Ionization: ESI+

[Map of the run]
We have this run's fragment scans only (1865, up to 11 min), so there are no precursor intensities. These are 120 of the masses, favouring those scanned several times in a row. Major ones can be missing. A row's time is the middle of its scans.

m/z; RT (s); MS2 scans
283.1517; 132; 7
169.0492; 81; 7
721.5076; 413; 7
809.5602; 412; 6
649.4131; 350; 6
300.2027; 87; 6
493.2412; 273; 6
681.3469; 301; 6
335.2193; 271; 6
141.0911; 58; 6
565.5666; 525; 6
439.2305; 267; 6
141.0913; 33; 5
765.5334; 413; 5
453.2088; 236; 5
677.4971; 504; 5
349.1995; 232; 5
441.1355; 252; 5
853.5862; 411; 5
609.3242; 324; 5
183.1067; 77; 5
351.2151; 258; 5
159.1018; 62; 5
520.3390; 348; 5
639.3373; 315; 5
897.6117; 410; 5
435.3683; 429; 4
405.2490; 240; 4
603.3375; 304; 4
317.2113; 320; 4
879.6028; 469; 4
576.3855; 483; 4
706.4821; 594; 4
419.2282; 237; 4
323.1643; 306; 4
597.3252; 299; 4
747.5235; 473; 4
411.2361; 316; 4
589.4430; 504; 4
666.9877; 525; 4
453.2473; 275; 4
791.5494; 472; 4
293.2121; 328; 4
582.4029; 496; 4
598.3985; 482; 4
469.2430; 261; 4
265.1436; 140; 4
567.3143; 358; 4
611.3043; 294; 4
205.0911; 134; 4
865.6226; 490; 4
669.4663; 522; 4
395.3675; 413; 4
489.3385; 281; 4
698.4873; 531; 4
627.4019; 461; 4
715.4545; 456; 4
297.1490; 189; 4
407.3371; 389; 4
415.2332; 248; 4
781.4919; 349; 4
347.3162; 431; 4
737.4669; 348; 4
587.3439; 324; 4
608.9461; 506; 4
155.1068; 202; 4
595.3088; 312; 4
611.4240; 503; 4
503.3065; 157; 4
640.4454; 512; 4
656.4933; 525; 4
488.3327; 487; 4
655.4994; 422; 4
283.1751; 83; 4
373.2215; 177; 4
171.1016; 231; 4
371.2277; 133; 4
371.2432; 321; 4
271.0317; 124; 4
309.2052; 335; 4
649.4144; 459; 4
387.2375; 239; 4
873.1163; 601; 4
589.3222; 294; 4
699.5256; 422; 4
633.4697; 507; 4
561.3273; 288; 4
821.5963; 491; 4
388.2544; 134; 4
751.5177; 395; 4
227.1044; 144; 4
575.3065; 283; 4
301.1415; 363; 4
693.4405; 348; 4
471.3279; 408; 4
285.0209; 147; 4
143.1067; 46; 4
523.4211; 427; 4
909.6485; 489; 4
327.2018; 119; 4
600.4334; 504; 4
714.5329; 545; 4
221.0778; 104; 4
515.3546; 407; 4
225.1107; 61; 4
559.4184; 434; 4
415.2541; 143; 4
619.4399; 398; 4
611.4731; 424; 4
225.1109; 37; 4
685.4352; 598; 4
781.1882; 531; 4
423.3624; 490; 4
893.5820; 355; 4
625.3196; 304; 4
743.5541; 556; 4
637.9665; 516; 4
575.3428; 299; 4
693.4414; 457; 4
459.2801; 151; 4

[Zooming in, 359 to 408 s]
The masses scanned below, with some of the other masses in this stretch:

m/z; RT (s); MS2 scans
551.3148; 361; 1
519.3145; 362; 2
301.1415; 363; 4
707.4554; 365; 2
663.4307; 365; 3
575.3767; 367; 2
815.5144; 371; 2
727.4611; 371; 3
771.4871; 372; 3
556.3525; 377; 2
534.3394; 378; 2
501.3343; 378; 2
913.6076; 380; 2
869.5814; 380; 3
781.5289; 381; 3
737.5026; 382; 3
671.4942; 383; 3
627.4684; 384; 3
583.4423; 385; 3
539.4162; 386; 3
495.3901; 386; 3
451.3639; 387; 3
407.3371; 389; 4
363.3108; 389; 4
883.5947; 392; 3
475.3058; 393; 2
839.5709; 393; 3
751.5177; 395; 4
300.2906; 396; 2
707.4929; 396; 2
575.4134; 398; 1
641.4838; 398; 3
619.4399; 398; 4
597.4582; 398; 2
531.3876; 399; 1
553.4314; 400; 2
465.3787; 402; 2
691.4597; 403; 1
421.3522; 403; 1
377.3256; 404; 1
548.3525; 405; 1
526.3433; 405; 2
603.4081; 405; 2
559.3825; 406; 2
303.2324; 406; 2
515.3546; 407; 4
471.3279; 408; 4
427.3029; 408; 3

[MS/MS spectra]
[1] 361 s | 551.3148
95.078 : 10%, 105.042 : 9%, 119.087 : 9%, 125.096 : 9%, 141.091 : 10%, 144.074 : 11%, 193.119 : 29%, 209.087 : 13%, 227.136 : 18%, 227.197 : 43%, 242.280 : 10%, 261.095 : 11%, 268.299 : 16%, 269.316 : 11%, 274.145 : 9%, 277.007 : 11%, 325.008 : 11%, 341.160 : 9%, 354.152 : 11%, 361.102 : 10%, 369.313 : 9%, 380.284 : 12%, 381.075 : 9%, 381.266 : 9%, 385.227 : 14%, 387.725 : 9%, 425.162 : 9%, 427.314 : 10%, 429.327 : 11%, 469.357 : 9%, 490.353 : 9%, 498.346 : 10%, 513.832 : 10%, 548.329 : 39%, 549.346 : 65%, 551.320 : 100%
Small ions: 141.091 C8H13O2+, 125.096 C8H13O+. No formula scored well. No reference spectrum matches.

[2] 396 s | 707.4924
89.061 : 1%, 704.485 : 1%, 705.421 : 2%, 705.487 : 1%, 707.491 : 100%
Tentative composition C35H72NaO12+. Another ion of the same compound would help confirm this.

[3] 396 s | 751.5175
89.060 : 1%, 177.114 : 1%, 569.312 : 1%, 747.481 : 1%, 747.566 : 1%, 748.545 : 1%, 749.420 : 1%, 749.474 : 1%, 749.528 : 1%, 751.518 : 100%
Tentative composition C37H76NaO13+. Another ion of the same compound would help confirm this.

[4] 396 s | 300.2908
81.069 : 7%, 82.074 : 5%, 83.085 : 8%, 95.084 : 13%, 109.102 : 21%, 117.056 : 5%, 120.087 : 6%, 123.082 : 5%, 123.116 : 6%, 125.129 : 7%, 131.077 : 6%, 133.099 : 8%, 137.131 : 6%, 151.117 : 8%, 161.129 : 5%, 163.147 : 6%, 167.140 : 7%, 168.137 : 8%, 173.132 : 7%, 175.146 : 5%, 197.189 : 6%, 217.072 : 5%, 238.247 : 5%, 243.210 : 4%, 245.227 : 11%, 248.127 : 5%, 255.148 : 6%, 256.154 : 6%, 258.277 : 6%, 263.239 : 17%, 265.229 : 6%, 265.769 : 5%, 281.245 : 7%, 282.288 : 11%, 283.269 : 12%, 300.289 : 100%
Ion formula C18H38NO2+; adduct and structure open. A better scan would help confirm this.

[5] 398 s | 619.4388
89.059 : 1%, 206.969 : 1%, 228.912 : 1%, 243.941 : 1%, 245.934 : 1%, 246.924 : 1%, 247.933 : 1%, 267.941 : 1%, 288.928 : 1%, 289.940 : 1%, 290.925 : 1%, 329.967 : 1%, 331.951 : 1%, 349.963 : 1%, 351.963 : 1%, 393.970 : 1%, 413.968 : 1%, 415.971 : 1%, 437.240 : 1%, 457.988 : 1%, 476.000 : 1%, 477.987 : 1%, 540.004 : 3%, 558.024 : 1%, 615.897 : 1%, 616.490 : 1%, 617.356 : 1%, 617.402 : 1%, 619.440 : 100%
Ion formula C31H64NaO10+; adduct and structure open. Another ion of the same compound would help confirm this.

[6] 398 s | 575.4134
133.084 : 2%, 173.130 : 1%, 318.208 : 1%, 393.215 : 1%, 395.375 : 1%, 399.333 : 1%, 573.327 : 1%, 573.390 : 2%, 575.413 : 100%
Tentative composition C29H60NaO9+. A better scan would help confirm this.

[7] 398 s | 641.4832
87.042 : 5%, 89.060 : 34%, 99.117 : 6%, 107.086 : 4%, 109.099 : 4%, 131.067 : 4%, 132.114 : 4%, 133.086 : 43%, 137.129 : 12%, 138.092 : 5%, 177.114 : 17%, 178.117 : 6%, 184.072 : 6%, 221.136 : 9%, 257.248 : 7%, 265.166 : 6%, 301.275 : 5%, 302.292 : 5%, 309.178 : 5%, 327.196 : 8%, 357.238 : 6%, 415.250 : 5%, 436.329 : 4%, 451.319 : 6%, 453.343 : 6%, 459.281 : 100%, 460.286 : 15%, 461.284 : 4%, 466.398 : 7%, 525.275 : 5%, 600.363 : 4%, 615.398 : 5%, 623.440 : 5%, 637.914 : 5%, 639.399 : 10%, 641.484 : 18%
Ion C33H69O11+, likely [M+H]+ of C33H68O11; structure open. Likely class: Organooxygen compounds.
Peaks:
- 641.484 precursor
- 459.281 C20H43O11+
- 453.343 C23H49O8+
- 327.196 C21H27O3+
- 257.248 C16H33O2+
- 133.086 C6H13O3+
- 107.086 C8H11+
- 99.117 C7H15+
- 89.060 C4H9O2+
Structure candidates for C33H68O11 [M+H]+, most likely first:
- 0.23 CCCCCCCCCCCC(C)OCCOCCOCCOCCOCCOCCOCCOCCOCCOCCO
- 0.04 C13-Alcohol-10-ethoxylate, CCCCCCCCCCCCCOCCOCCOCCOCCOCCOCCOCCOCCOCCOCCO
- 0.73 something else

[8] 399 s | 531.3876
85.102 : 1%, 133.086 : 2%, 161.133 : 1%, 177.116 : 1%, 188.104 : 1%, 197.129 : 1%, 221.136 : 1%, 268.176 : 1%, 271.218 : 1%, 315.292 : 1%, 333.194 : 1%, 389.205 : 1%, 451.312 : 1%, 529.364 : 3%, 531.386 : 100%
Tentative composition C27H56NaO8+. A better scan would help confirm this.

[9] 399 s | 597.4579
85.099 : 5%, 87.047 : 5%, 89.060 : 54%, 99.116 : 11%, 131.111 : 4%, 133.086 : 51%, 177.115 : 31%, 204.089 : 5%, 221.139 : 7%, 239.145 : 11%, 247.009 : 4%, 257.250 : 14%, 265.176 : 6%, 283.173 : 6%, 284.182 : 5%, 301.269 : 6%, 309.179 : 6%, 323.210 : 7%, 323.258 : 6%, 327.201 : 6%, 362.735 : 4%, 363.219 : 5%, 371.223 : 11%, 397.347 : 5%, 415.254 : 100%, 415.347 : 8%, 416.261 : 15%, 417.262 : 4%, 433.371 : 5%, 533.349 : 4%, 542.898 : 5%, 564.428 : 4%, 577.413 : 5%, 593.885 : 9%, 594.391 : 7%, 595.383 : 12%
Ion C31H65O10+, likely [M+H]+ of C31H64O10; structure open. Likely class: Organooxygen compounds.
Peaks:
- 415.254 C18H39O10+
- 327.201 C14H31O8+
- 323.258 C20H35O3+
- 283.173 C12H27O7+
- 133.086 C6H13O3+
- 99.116 C7H15+
- 89.060 C4H9O2+
Structure candidates for C31H64O10 [M+H]+, most likely first:
- 0.20 CCCCCCCCCCCCCOCCOCCOCCOCCOCCOCCOCCOCCOCCO
- 0.04 CCCCCCCC(CCCCC)OCCOCCOCCOCCOCCOCCOCCOCCOCCO
- 0.76 something else

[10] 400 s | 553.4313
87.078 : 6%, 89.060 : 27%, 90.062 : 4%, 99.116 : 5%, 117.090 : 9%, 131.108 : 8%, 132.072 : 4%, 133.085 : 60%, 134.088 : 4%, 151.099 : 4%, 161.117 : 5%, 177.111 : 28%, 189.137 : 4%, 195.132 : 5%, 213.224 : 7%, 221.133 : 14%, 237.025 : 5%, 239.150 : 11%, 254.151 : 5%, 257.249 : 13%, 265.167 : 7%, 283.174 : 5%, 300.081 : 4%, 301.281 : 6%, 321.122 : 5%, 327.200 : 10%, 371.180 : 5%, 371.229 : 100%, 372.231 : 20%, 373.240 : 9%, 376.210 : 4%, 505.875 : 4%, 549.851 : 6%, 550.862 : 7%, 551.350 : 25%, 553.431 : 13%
Tentative composition C29H61O9+. A better scan would help confirm this.

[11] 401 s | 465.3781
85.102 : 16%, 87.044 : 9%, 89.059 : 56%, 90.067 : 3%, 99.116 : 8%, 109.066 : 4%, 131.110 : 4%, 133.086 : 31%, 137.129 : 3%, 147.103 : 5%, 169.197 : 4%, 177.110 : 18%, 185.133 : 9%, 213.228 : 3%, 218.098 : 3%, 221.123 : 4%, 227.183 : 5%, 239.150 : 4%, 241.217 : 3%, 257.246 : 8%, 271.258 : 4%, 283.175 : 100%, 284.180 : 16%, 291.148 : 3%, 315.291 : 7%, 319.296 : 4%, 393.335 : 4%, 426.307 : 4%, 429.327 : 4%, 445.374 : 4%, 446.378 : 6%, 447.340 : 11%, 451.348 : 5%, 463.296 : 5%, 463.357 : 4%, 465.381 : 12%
Ion C25H53O7+, likely [M+H]+ of C25H52O7; structure open. A better scan would help confirm this.
Peaks:
- 465.381 precursor
- 393.335 C25H45O3+
- 283.175 C12H27O7+
- 185.133 C14H17+
- 87.044 C4H7O2+
Structure candidates for C25H52O7 [M+H]+, most likely first:
- 0.31 CCCCCCCCCCCCCOCCOCCOCCOCCOCCOCCO
- 0.03 CCCCCCCC(CCCCC)OCCOCCOCCOCCOCCOCCO
- 0.03 CCCCCCC(CCCCC)COCCOCCOCCOCCOCCOCCO
- 0.03 CCCCCCCCC(CCCC)OCCOCCOCCOCCOCCOCCO
- 0.03 CCCCCCCOCCOCCOCCOCCOCCOCCOCCCCCC
- 0.57 something else

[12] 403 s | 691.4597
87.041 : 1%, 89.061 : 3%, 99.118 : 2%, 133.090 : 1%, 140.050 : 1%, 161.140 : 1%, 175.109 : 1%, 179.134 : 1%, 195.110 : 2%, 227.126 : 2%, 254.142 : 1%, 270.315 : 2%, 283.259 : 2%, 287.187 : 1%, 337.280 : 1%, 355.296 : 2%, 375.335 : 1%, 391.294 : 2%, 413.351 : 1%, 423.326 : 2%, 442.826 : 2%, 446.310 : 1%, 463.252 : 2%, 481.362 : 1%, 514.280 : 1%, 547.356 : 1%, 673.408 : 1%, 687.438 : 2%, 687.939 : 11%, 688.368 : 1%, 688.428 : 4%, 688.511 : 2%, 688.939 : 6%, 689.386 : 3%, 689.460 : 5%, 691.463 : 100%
Small ions: 161.140 C6H17N4O+, 140.050 C10H6N+. No formula scored well. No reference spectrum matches.

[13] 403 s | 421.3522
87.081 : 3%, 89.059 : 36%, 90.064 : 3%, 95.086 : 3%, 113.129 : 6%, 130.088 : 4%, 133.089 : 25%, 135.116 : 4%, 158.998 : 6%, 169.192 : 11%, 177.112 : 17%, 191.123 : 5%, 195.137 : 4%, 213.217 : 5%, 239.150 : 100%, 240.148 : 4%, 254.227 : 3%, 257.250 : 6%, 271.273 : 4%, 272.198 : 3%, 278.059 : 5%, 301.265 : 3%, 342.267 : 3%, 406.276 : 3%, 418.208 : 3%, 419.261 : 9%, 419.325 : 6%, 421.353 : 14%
Ion C23H49O6+, likely [M+H]+ of C23H48O6; structure open.

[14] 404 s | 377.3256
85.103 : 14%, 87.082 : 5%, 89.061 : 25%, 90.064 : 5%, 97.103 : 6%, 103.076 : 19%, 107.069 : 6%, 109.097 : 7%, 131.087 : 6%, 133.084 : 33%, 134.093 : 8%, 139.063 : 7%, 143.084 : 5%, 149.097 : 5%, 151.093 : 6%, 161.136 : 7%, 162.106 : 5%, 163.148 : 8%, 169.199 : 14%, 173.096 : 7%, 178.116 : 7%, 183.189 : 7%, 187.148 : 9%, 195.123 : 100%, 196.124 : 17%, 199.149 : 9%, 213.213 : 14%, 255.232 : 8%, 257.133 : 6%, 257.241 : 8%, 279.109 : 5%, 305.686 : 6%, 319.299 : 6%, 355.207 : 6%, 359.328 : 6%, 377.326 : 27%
Tentative composition C21H45O5+.

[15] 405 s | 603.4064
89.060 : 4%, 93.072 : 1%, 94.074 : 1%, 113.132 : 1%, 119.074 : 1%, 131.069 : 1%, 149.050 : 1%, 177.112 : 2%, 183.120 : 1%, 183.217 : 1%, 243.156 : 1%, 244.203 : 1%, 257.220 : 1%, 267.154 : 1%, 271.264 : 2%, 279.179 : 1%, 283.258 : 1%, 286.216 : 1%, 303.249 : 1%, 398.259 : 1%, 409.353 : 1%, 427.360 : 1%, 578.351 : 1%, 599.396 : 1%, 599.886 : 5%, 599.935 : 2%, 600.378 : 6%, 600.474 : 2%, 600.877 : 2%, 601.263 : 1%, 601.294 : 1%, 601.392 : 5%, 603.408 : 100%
Ion formula C30H60NaO10+; adduct and structure open. Another ion of the same compound would help confirm this.

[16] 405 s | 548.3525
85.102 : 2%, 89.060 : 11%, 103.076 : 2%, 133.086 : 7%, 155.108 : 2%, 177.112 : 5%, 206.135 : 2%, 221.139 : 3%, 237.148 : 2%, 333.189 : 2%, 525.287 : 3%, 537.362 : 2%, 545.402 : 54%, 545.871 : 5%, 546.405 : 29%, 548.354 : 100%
Small ions: 133.086 C6H13O3+, 89.060 C4H9O2+. No formula scored well. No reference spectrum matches.

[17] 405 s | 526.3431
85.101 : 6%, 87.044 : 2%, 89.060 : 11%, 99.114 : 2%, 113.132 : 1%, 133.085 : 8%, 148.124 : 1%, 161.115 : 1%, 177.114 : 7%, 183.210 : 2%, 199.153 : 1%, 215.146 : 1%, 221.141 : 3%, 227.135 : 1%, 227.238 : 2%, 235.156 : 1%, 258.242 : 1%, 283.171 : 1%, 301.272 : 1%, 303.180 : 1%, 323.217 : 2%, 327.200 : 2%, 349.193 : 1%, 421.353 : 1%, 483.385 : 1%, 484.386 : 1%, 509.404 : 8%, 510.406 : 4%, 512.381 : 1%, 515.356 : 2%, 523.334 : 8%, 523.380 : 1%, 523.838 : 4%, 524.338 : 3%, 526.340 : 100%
Small ions: 113.132 C8H17+, 87.044 C4H7O2+, 85.101 C6H13+. No formula scored well. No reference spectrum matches.

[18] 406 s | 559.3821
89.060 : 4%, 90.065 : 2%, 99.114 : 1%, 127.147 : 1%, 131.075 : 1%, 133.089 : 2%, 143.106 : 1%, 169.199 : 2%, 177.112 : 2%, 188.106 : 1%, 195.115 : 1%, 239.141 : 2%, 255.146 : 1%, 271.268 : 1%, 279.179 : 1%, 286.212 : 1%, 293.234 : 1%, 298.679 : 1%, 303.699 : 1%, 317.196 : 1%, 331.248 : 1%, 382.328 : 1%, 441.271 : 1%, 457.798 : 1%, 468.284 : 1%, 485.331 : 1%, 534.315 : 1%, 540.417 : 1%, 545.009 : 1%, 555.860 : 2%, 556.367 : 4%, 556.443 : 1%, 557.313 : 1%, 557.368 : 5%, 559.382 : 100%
Tentative composition C28H56NaO9+. A better scan would help confirm this.

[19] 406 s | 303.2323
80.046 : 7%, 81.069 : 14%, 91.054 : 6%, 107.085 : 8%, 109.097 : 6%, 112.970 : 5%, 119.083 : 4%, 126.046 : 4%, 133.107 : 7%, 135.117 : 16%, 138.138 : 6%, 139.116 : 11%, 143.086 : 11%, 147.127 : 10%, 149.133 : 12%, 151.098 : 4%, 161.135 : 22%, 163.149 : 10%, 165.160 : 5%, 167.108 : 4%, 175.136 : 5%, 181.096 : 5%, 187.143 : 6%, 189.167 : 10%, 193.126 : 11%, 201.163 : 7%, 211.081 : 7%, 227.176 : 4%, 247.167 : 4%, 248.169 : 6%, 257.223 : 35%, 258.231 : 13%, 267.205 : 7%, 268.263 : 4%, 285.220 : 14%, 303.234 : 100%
Small ions: 149.133 C11H17+, 143.086 C11H11+, 135.117 C10H15+, 107.085 C8H11+, 91.054 C7H7+, 81.069 C6H9+. No formula scored well. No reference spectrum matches.

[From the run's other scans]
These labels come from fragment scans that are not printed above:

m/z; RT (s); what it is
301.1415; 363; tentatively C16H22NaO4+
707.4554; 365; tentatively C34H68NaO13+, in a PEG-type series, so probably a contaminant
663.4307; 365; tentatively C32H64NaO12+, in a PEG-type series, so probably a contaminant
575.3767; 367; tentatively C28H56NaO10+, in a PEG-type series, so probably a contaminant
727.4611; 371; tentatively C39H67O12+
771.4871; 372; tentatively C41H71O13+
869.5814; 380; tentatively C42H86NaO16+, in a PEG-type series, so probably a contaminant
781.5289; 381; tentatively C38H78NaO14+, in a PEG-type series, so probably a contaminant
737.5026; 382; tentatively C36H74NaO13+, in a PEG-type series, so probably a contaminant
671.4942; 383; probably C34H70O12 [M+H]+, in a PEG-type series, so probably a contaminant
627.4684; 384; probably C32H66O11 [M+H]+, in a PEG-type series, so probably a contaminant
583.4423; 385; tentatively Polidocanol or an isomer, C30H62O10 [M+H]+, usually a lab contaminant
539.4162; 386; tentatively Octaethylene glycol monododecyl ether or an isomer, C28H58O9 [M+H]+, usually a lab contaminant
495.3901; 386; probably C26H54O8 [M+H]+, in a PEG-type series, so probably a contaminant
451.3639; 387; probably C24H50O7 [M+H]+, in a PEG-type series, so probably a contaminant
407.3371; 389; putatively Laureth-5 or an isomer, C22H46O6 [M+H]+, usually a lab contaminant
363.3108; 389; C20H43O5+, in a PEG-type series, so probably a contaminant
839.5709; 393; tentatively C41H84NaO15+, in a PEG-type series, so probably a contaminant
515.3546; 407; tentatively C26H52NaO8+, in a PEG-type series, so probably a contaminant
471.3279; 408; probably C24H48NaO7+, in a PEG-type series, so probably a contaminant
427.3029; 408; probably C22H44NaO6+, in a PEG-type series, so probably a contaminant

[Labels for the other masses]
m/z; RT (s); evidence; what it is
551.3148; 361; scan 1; unassigned
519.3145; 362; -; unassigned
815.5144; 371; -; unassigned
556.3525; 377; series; probably an ethoxylated polymer, in a series 44.026 Da apart in neutral mass
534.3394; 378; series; probably an ethoxylated polymer, in a series 44.026 Da apart in neutral mass
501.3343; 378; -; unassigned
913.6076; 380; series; probably an ethoxylated polymer, in a series 44.026 Da apart in neutral mass
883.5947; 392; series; probably an ethoxylated polymer, in a series 44.026 Da apart in neutral mass
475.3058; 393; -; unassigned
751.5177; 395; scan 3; tentatively C37H76NaO13+, in a PEG-type series, so probably a contaminant
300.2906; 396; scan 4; probably C18H38NO2+
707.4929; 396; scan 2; tentatively C35H72NaO12+, in a PEG-type series, so probably a contaminant
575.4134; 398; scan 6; tentatively C29H60NaO9+, in a PEG-type series, so probably a contaminant
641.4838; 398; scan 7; probably C33H68O11 [M+H]+
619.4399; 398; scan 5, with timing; probably [M+Na]+ of the molecule that gives 597.4582 (C31H64O10)
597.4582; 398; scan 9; probably C31H64O10 [M+H]+
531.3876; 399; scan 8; tentatively C27H56NaO8+, in a PEG-type series, so probably a contaminant
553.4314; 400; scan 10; tentatively C29H61O9+
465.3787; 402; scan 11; probably C25H52O7 [M+H]+
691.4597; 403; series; probably an ethoxylated polymer, in a series 44.026 Da apart in neutral mass
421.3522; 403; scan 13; probably C23H48O6 [M+H]+
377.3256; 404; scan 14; tentatively C21H45O5+
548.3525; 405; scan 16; unassigned
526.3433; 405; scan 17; unassigned
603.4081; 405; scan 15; probably C30H60NaO10+, in a PEG-type series, so probably a contaminant
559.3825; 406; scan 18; tentatively C28H56NaO9+, in a PEG-type series, so probably a contaminant
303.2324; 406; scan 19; unassigned

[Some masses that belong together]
- At 398 s, 2 masses probably come from one molecule, C31H64O10: 597.4582 [M+H]+ and 619.4399 [M+Na]+.